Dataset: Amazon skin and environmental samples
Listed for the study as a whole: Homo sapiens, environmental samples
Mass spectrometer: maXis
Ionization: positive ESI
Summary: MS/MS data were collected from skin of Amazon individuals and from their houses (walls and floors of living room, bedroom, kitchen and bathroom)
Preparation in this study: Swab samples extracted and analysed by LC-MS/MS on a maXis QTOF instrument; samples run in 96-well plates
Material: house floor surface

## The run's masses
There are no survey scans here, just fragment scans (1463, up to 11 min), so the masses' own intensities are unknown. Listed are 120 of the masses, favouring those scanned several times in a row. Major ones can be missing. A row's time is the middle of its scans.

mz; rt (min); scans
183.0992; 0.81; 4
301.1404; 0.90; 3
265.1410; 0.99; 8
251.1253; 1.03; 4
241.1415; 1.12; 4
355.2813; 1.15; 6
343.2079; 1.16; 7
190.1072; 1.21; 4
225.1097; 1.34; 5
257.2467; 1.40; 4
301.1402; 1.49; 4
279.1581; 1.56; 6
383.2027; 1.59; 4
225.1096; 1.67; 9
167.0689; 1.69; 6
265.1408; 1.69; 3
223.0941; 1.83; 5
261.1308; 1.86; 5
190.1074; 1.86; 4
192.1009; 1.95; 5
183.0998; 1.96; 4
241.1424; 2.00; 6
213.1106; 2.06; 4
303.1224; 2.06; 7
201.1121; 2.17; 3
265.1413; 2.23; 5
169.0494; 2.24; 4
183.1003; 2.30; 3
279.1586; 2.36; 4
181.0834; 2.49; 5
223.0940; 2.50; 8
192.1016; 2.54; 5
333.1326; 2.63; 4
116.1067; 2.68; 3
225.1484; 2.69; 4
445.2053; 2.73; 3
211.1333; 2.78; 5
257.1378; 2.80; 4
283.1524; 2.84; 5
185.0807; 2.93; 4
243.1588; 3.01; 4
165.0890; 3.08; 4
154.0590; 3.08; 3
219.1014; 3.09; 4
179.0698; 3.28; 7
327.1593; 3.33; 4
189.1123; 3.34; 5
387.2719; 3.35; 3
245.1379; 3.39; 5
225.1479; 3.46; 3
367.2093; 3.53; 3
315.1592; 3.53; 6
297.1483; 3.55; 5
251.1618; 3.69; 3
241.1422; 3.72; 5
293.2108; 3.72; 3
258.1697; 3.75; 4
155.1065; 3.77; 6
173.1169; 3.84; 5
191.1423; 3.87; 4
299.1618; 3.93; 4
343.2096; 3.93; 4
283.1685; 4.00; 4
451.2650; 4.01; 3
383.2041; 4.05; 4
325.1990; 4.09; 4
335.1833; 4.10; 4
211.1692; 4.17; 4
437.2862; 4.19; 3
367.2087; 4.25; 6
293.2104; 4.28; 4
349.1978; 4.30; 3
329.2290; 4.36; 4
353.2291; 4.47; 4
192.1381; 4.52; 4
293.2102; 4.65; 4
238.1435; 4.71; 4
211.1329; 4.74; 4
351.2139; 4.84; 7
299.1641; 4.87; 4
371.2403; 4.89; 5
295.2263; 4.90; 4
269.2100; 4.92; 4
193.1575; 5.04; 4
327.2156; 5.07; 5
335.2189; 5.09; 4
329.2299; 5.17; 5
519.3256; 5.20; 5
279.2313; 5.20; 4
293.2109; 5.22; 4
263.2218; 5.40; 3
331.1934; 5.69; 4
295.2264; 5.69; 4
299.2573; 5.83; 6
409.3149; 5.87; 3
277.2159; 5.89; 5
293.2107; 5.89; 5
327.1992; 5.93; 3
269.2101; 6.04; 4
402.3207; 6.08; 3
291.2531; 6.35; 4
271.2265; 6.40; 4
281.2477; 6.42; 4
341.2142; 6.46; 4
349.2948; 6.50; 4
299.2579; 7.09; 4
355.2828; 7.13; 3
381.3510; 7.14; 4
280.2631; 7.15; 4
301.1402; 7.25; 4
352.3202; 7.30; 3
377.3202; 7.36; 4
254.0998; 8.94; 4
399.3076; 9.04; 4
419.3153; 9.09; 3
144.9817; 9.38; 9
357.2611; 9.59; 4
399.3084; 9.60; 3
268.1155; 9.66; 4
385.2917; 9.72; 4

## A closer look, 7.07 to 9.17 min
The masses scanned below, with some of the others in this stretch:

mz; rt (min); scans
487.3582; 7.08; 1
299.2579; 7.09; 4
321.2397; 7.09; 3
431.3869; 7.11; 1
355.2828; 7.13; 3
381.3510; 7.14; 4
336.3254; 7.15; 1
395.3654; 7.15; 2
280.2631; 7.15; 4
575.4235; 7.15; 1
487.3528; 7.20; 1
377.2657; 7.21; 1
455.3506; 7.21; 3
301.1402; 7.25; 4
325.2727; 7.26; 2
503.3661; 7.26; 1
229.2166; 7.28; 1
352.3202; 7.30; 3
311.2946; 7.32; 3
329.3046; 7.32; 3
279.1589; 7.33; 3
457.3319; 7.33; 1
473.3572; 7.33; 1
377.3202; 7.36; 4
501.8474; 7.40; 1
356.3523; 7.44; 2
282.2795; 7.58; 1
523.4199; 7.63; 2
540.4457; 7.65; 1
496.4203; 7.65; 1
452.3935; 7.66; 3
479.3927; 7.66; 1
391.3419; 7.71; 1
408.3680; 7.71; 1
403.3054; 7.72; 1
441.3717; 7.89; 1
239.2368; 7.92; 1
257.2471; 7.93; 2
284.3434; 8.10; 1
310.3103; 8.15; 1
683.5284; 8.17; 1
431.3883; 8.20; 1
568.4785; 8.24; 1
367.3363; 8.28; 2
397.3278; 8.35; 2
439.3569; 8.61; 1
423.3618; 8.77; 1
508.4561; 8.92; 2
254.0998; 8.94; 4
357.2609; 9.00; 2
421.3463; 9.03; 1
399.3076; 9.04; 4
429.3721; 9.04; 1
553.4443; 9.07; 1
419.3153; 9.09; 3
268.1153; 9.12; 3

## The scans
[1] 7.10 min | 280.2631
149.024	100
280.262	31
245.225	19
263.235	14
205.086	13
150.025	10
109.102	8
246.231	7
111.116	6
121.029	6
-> Ion formula probably C18H34NO+. Much of the strong signal is not assigned to this ion.

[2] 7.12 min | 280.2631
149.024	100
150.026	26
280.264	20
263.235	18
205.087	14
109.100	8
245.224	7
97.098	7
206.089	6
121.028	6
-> Ion formula probably C18H34NO+. Much of the strong signal is not assigned to this ion.

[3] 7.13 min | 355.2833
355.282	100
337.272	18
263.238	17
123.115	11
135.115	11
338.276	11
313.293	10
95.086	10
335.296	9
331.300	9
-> Likely formula C21H38O4 ([M+H]+, ion C21H39O4+).

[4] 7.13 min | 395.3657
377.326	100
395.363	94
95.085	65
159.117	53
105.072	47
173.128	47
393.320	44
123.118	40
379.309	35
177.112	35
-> Small ions: 159.117 C12H15+, 95.085 C7H11+.

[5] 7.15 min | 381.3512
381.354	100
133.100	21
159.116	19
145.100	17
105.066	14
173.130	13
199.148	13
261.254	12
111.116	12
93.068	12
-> Ion formula probably C28H45+. This scan alone may not settle the call.

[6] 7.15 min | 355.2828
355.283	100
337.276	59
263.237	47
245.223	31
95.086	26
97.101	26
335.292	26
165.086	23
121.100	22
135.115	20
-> Ion formula probably C21H39O4+. Much of the strong signal is not assigned to this ion.

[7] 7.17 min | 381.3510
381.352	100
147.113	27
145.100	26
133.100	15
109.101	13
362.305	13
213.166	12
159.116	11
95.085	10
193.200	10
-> Ion formula probably C28H45+. This scan alone may not settle the call.

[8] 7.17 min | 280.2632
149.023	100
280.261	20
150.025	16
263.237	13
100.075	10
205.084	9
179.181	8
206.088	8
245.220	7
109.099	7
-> Ion formula probably C18H34NO+. Much of the strong signal is not assigned to this ion.

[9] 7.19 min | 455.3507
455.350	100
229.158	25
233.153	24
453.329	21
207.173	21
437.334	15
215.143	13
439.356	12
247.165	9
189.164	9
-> Ion formula probably C30H47O3+.

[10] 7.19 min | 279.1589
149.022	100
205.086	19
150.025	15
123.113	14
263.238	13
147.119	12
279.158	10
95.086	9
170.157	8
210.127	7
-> Ion formula probably C16H23O4+. This scan alone may not settle the call.

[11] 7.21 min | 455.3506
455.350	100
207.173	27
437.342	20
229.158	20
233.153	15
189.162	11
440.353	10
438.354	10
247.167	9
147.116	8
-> Ion formula C30H47O3+; adduct and structure open. This scan alone may not settle the call.

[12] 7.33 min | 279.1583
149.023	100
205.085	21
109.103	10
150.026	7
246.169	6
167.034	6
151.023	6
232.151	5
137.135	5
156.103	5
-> Likely formula C16H22O4 ([M+H]+, ion C16H23O4+). Confidence 0.91. Class: Benzene and substituted derivatives.
Fragment ions: 149.023 C8H5O3+ | 167.034 C8H7O4+
Candidates for C16H22O4 [M+H]+, with the chance of each: Dibutyl phthalate, CCCCOC(=O)c1ccccc1C(=O)OCCCC: 0.24 | Diisobutyl phthalate, CC(C)COC(=O)c1ccccc1C(=O)OCC(C)C: 0.06 | something else: 0.70

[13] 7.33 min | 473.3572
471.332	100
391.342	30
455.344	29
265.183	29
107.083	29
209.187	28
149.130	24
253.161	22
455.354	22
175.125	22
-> Not annotated.

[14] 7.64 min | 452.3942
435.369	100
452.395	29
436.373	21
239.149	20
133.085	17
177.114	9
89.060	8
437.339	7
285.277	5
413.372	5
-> Tentatively CCCCCCCCCCCCCCOCCOCCOCCOCCOCCO or a related isomer (C24H50O6, [M+NH4]+). Confidence 0.52. Class: Organooxygen compounds.
Fragment ions: 239.149 C10H23O6+ | 435.369 C24H51O6+ | 452.395 C24H54NO6+ (precursor)

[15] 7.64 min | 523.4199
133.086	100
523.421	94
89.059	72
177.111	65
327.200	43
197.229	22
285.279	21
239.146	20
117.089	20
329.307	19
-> Ion formula probably C28H59O8+. This scan alone may not settle the call. Confidence 0.74.
Fragment ions: 285.279 C18H37O2+ | 327.200 C14H31O8+ | 329.307 C20H41O3+ | 523.421 C28H59O8+ (precursor)
Candidates for C28H58O8 [M+H]+, with the chance of each: CCCCCCCCCCCCCCOCCOCCOCCOCCOCCOCCOCCO: 0.24 | CC(C)(C)OCCCCCCCCCCCCOCCOCCOCCOCCOCCOCCO: 0.03 | something else: 0.73

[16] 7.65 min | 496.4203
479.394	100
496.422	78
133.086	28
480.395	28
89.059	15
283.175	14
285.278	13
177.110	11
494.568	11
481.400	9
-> Likely formula C26H54O7 ([M+NH4]+, ion C26H58NO7+). Confidence 0.92. Class: Organooxygen compounds.
Fragment ions: 283.175 C12H27O7+ | 479.394 C26H55O7+ | 496.422 C26H58NO7+ (precursor)
Candidates for C26H54O7 [M+NH4]+, with the chance of each: 3,6,9,12,15,18-Hexaoxadotriacontan-1-ol, CCCCCCCCCCCCCCOCCOCCOCCOCCOCCOCCO: 0.52 | something else: 0.48

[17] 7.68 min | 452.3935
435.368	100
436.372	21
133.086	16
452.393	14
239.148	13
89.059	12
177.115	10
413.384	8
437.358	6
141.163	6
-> Likely formula C24H50O6 ([M+NH4]+, ion C24H54NO6+). Confidence 0.87. Class: Organooxygen compounds. This scan alone may not settle the call.
Fragment ions: 141.163 C10H21+ | 239.148 C10H23O6+ | 435.368 C24H51O6+ | 452.393 C24H54NO6+ (precursor)
Candidates for C24H50O6 [M+NH4]+, with the chance of each: CCCCCCCCCCCCCCOCCOCCOCCOCCOCCO: 0.42 | something else: 0.58

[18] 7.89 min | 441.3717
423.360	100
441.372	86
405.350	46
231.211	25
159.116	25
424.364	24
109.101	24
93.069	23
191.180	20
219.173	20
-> Likely formula C30H48O2 ([M+H]+, ion C30H49O2+). Confidence 0.84.
Fragment ions: 109.101 C8H13+ | 159.116 C12H15+ | 191.180 C14H23+ | 219.173 C15H23O+ | 231.211 C17H27+ | 405.350 C30H45+ | 423.360 C30H47O+ | 441.372 C30H49O2+ (precursor)
Candidates, with the chance of each: Protopanaxatriol, CC(C)=CCCC(C)(O)C1CCC2(C)C1C(O)CC1C3(C)CCC(O)C(C)(C)C3C(O)CC12C as [M+H-2H2O]+: 0.16 | CC(C)C1CCC2C1(C)CCC1(C)C3=C(CC(=O)C21C)C1(C)CCC(O)C(C)(C)C1CC3 as [M+H]+: 0.07 | Ganodermadiol, CC(=CCCC(C)C1CCC2(C)C3=CCC4C(C)(CCC(O)C4(C)C)C3=CCC12C)CO as [M+H]+: 0.03 | something else: 0.74

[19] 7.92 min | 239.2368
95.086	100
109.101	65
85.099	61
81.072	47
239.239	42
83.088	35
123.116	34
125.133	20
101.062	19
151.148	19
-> Ion formula C16H31O+; adduct and structure open. This scan alone may not settle the call.

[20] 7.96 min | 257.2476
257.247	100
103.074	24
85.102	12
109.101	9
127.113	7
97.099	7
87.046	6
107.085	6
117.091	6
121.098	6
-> Ion formula C16H33O2+; adduct and structure open.

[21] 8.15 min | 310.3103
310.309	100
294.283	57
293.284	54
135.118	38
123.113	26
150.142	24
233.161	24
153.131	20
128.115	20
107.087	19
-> Ion formula probably C20H40NO+. Much of the strong signal is not assigned to this ion.

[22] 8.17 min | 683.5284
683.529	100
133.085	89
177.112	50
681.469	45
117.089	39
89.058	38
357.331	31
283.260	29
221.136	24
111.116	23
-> Ion formula probably C36H75O11+. This ion alone may not settle the call. Much of the strong signal is not assigned to this ion.

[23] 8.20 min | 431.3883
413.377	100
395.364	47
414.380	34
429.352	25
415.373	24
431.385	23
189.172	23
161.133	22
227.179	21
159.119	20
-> Ion formula C29H51O2+; adduct and structure open. Much of the strong signal is not assigned to this ion.

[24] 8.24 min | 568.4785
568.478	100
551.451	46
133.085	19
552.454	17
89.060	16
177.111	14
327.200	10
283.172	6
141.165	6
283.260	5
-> Ion formula probably C30H66NO8+. This ion alone may not settle the call. Confidence 0.52.
Fragment ions: 327.200 C14H31O8+ | 551.451 C30H63O8+ | 568.478 C30H66NO8+ (precursor)

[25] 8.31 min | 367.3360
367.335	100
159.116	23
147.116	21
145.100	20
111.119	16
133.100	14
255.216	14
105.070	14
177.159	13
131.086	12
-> Ion formula C27H43+; adduct and structure open.

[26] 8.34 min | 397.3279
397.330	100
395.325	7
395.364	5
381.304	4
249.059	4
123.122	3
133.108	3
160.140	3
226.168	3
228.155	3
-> Ion formula probably C22H46NaO4+. This ion alone may not settle the call.

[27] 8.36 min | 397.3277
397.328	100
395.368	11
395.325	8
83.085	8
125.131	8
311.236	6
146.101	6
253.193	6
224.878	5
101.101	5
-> Ion formula probably C22H46NaO4+. This ion alone may not settle the call.

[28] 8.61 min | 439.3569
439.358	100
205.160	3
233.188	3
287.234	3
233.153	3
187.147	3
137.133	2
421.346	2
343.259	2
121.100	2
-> Likely formula C30H46O2 ([M+H]+, ion C30H47O2+).

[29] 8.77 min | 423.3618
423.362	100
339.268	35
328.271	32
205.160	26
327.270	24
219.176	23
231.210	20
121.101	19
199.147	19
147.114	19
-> Ion formula probably C30H47O+.

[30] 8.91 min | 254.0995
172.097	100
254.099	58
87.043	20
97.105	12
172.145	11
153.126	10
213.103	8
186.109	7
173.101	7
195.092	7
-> Ion formula probably C10H17NNaO5+. This scan alone may not settle the call. Confidence 0.68.
Fragment ions: 172.097 C8H14NO3+ | 254.099 C10H17NNaO5+ (precursor)
Candidates for C10H17NO5 [M+Na]+, with the chance of each: 2-[acetyl(2-acetyloxyethyl)amino]ethyl acetate, CC(=O)OCCN(CCOC(C)=O)C(C)=O: 0.25 | CC(=O)OC1CN2CCC(O)C2C(O)C1O: 0.05 | (2-acetamido-3-acetyloxy-2-methylpropyl) acetate, CC(=O)NC(C)(COC(C)=O)COC(C)=O: 0.03 | something else: 0.67

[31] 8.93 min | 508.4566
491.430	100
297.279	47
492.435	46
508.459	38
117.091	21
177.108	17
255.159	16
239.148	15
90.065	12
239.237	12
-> Ion formula C28H62NO6+; adduct and structure open. This scan alone may not settle the call.

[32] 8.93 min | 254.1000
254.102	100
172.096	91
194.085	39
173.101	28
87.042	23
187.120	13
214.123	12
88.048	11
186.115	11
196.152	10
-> Ion formula probably C10H17NNaO5+. This scan alone may not settle the call.

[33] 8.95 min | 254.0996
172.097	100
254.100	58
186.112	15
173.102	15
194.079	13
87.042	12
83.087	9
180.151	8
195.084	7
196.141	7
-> Ion formula probably C10H17NNaO5+. Confidence 0.73. Class: Carboxylic acids and derivatives. This scan alone may not settle the call.
Fragment ions: 172.097 C8H14NO3+ | 186.112 C9H16NO3+ | 194.079 C8H13NNaO3+ | 254.100 C10H17NNaO5+ (precursor)
Candidates for C10H17NO5 [M+Na]+, with the chance of each: 2-[acetyl(2-acetyloxyethyl)amino]ethyl acetate, CC(=O)OCCN(CCOC(C)=O)C(C)=O: 0.25 | CC(=O)OC1CN2CCC(O)C2C(O)C1O: 0.05 | (2-acetamido-3-acetyloxy-2-methylpropyl) acetate, CC(=O)NC(C)(COC(C)=O)COC(C)=O: 0.03 | something else: 0.67

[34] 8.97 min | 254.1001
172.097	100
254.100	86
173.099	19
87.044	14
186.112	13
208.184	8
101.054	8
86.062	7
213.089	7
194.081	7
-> Likely formula C10H17NO5 ([M+Na]+, ion C10H17NNaO5+). Confidence 0.72. Class: Carboxylic acids and derivatives. This scan alone may not settle the call.
Fragment ions: 87.044 C4H7O2+ | 172.097 C8H14NO3+ | 186.112 C9H16NO3+ | 194.081 C10H12NO3+ | 254.100 C10H17NNaO5+ (precursor)
Candidates for C10H17NO5 [M+Na]+, with the chance of each: 2-[acetyl(2-acetyloxyethyl)amino]ethyl acetate, CC(=O)OCCN(CCOC(C)=O)C(C)=O: 0.28 | CC(=O)OC1CN2CCC(O)C2C(O)C1O: 0.05 | (2-acetamido-3-acetyloxy-2-methylpropyl) acetate, CC(=O)NC(C)(COC(C)=O)COC(C)=O: 0.04 | CC(=O)OC1CCN2CC(O)C(O)C(O)C12: 0.03 | something else: 0.60

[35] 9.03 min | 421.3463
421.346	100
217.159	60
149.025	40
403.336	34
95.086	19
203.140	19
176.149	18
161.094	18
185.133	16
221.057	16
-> Ion formula probably C30H45O+. Much of the strong signal is not assigned to this ion.

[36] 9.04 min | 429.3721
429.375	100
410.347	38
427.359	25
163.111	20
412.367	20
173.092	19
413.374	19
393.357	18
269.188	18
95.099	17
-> Ion formula probably C29H49O2+.

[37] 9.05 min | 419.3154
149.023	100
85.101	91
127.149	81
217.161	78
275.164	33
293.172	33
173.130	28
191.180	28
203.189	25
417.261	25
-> Ion formula probably C26H43O4+.

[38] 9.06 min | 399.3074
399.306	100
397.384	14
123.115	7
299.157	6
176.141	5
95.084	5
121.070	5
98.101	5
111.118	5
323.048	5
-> Small ions: 111.118 C8H15+.

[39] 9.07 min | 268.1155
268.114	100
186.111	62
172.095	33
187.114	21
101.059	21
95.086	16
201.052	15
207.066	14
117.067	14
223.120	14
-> Ion formula probably C11H19NNaO5+. This scan alone may not settle the call. Confidence 0.78.
Fragment ions: 95.086 C7H11+ | 101.059 C5H9O2+ | 172.095 C6H15NNaO3+ | 186.111 C7H17NNaO3+ | 268.114 C11H19NNaO5+ (precursor)
Candidates for C11H19NO5 [M+Na]+, with the chance of each: CC(=O)OCCCN(CCOC(C)=O)C(C)=O (in silico): 0.08 | CC(=O)OCCN1CCC(O)C1COC(C)=O: 0.04 | something else: 0.88

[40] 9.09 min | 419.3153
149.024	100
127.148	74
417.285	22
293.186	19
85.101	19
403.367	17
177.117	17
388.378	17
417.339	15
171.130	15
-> Ion formula C26H43O4+; adduct and structure open. Much of the strong signal is not assigned to this ion.

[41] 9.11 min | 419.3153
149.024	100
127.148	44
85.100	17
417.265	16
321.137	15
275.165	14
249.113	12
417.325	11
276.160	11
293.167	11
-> Ion formula C26H43O4+; adduct and structure open. Confidence 0.99. Class: Benzene and substituted derivatives.
Fragment ions: 127.148 C9H19+ | 149.024 C8H5O3+ | 249.113 C14H17O4+ | 275.165 C17H23O3+
Candidates for C26H42O4 [M+H]+, with the chance of each: Diisononyl phthalate, CC(C)CCCCCCOC(=O)c1ccccc1C(=O)OCCCCCCC(C)C: 0.16 | Bis(3,5,5-trimethylhexyl) phthalate, CC(CCOC(=O)c1ccccc1C(=O)OCCC(C)CC(C)(C)C)CC(C)(C)C: 0.04 | bis(4,6-dimethylheptyl) benzene-1,2-dicarboxylate, CC(C)CC(C)CCCOC(=O)c1ccccc1C(=O)OCCCC(C)CC(C)C: 0.03 | something else: 0.77

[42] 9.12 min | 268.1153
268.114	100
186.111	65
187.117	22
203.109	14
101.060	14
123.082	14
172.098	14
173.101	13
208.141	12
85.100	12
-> Ion formula probably C11H19NNaO5+. This scan alone may not settle the call.

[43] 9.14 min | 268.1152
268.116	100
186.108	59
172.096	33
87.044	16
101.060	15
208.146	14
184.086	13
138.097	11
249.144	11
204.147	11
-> Ion formula probably C11H19NNaO5+. This scan alone may not settle the call.

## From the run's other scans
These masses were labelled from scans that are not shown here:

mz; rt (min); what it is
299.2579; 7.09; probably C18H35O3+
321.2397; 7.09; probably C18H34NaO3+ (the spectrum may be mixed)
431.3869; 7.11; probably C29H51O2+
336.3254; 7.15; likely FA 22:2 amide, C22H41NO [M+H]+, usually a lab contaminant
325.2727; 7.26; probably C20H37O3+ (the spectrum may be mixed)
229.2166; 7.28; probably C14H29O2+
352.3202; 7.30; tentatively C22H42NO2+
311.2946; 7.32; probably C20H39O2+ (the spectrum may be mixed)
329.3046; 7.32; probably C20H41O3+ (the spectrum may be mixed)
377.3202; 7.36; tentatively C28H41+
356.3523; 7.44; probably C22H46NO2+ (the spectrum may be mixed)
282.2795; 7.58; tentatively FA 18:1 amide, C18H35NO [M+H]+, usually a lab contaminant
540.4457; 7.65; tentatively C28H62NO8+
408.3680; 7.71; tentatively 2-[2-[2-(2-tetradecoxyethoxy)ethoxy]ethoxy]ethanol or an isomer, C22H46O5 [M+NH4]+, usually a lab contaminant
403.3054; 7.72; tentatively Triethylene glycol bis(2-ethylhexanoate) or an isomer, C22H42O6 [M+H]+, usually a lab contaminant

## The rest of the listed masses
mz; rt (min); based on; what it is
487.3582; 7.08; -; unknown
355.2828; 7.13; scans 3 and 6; probably C21H38O4 [M+H]+
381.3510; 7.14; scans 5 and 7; tentatively C28H45+
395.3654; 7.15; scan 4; unknown
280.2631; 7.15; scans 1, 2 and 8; tentatively C18H34NO+ (the spectrum may be mixed)
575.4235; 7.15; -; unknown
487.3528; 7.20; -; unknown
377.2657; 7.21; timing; probably [M+Na]+ of the molecule that gives 355.2828 (C21H38O4)
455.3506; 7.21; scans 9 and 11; tentatively C30H47O3+
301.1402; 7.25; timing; probably [M+Na]+ of the molecule that gives 279.1589 (C16H22O4)
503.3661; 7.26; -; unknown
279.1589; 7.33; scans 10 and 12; probably C16H22O4 [M+H]+
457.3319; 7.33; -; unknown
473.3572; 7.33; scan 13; unknown
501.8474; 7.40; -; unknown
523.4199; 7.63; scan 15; tentatively C28H59O8+
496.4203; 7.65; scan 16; probably C26H54O7 [M+NH4]+
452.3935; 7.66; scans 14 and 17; tentatively CCCCCCCCCCCCCCOCCOCCOCCOCCOCCO or an isomer, C24H50O6 [M+NH4]+, usually a lab contaminant
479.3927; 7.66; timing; probably [M+H]+ of the molecule that gives 496.4203 (C26H54O7)
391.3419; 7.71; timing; probably [M+H]+ of the molecule that gives 408.3680 (C22H46O5), usually a lab contaminant
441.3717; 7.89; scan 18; probably C30H48O2 [M+H]+
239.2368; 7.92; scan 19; probably C16H31O+
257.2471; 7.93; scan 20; probably C16H33O2+
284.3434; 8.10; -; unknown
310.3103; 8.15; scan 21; tentatively C20H40NO+ (the spectrum may be mixed)
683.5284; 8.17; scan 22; tentatively C36H75O11+ (the spectrum may be mixed)
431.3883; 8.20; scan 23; probably C29H51O2+ (the spectrum may be mixed)
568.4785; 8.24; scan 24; tentatively C30H66NO8+
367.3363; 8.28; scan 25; probably C27H43+
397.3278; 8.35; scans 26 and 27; tentatively C22H46NaO4+
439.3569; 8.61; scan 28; probably C30H46O2 [M+H]+
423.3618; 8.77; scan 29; tentatively C30H47O+
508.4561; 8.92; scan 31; probably C28H62NO6+
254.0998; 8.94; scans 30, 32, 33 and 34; probably C10H17NO5 [M+Na]+
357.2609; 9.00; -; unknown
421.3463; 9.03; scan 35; tentatively C30H45O+ (the spectrum may be mixed)
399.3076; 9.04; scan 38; unknown
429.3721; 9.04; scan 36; tentatively C29H49O2+
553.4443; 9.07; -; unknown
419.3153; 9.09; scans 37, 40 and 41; tentatively C26H43O4+
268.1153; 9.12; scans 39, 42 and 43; tentatively C11H19NNaO5+

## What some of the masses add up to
- At 7.13 min, 2 masses probably come from one molecule, C21H38O4: 355.2828 [M+H]+ and 377.2657 [M+Na]+.
- At 7.33 min, 2 masses probably come from one molecule, C16H22O4: 279.1589 [M+H]+ and 301.1402 [M+Na]+.
- At 7.65 min, 2 masses probably come from one molecule, C26H54O7: 496.4203 [M+NH4]+ and 479.3927 [M+H]+.
- At 7.71 min, 2 masses probably come from one molecule, tentatively 2-[2-[2-(2-tetradecoxyethoxy)ethoxy]ethoxy]ethanol or an isomer (C22H46O5), usually a lab contaminant: 408.3680 [M+NH4]+ and 391.3419 [M+H]+.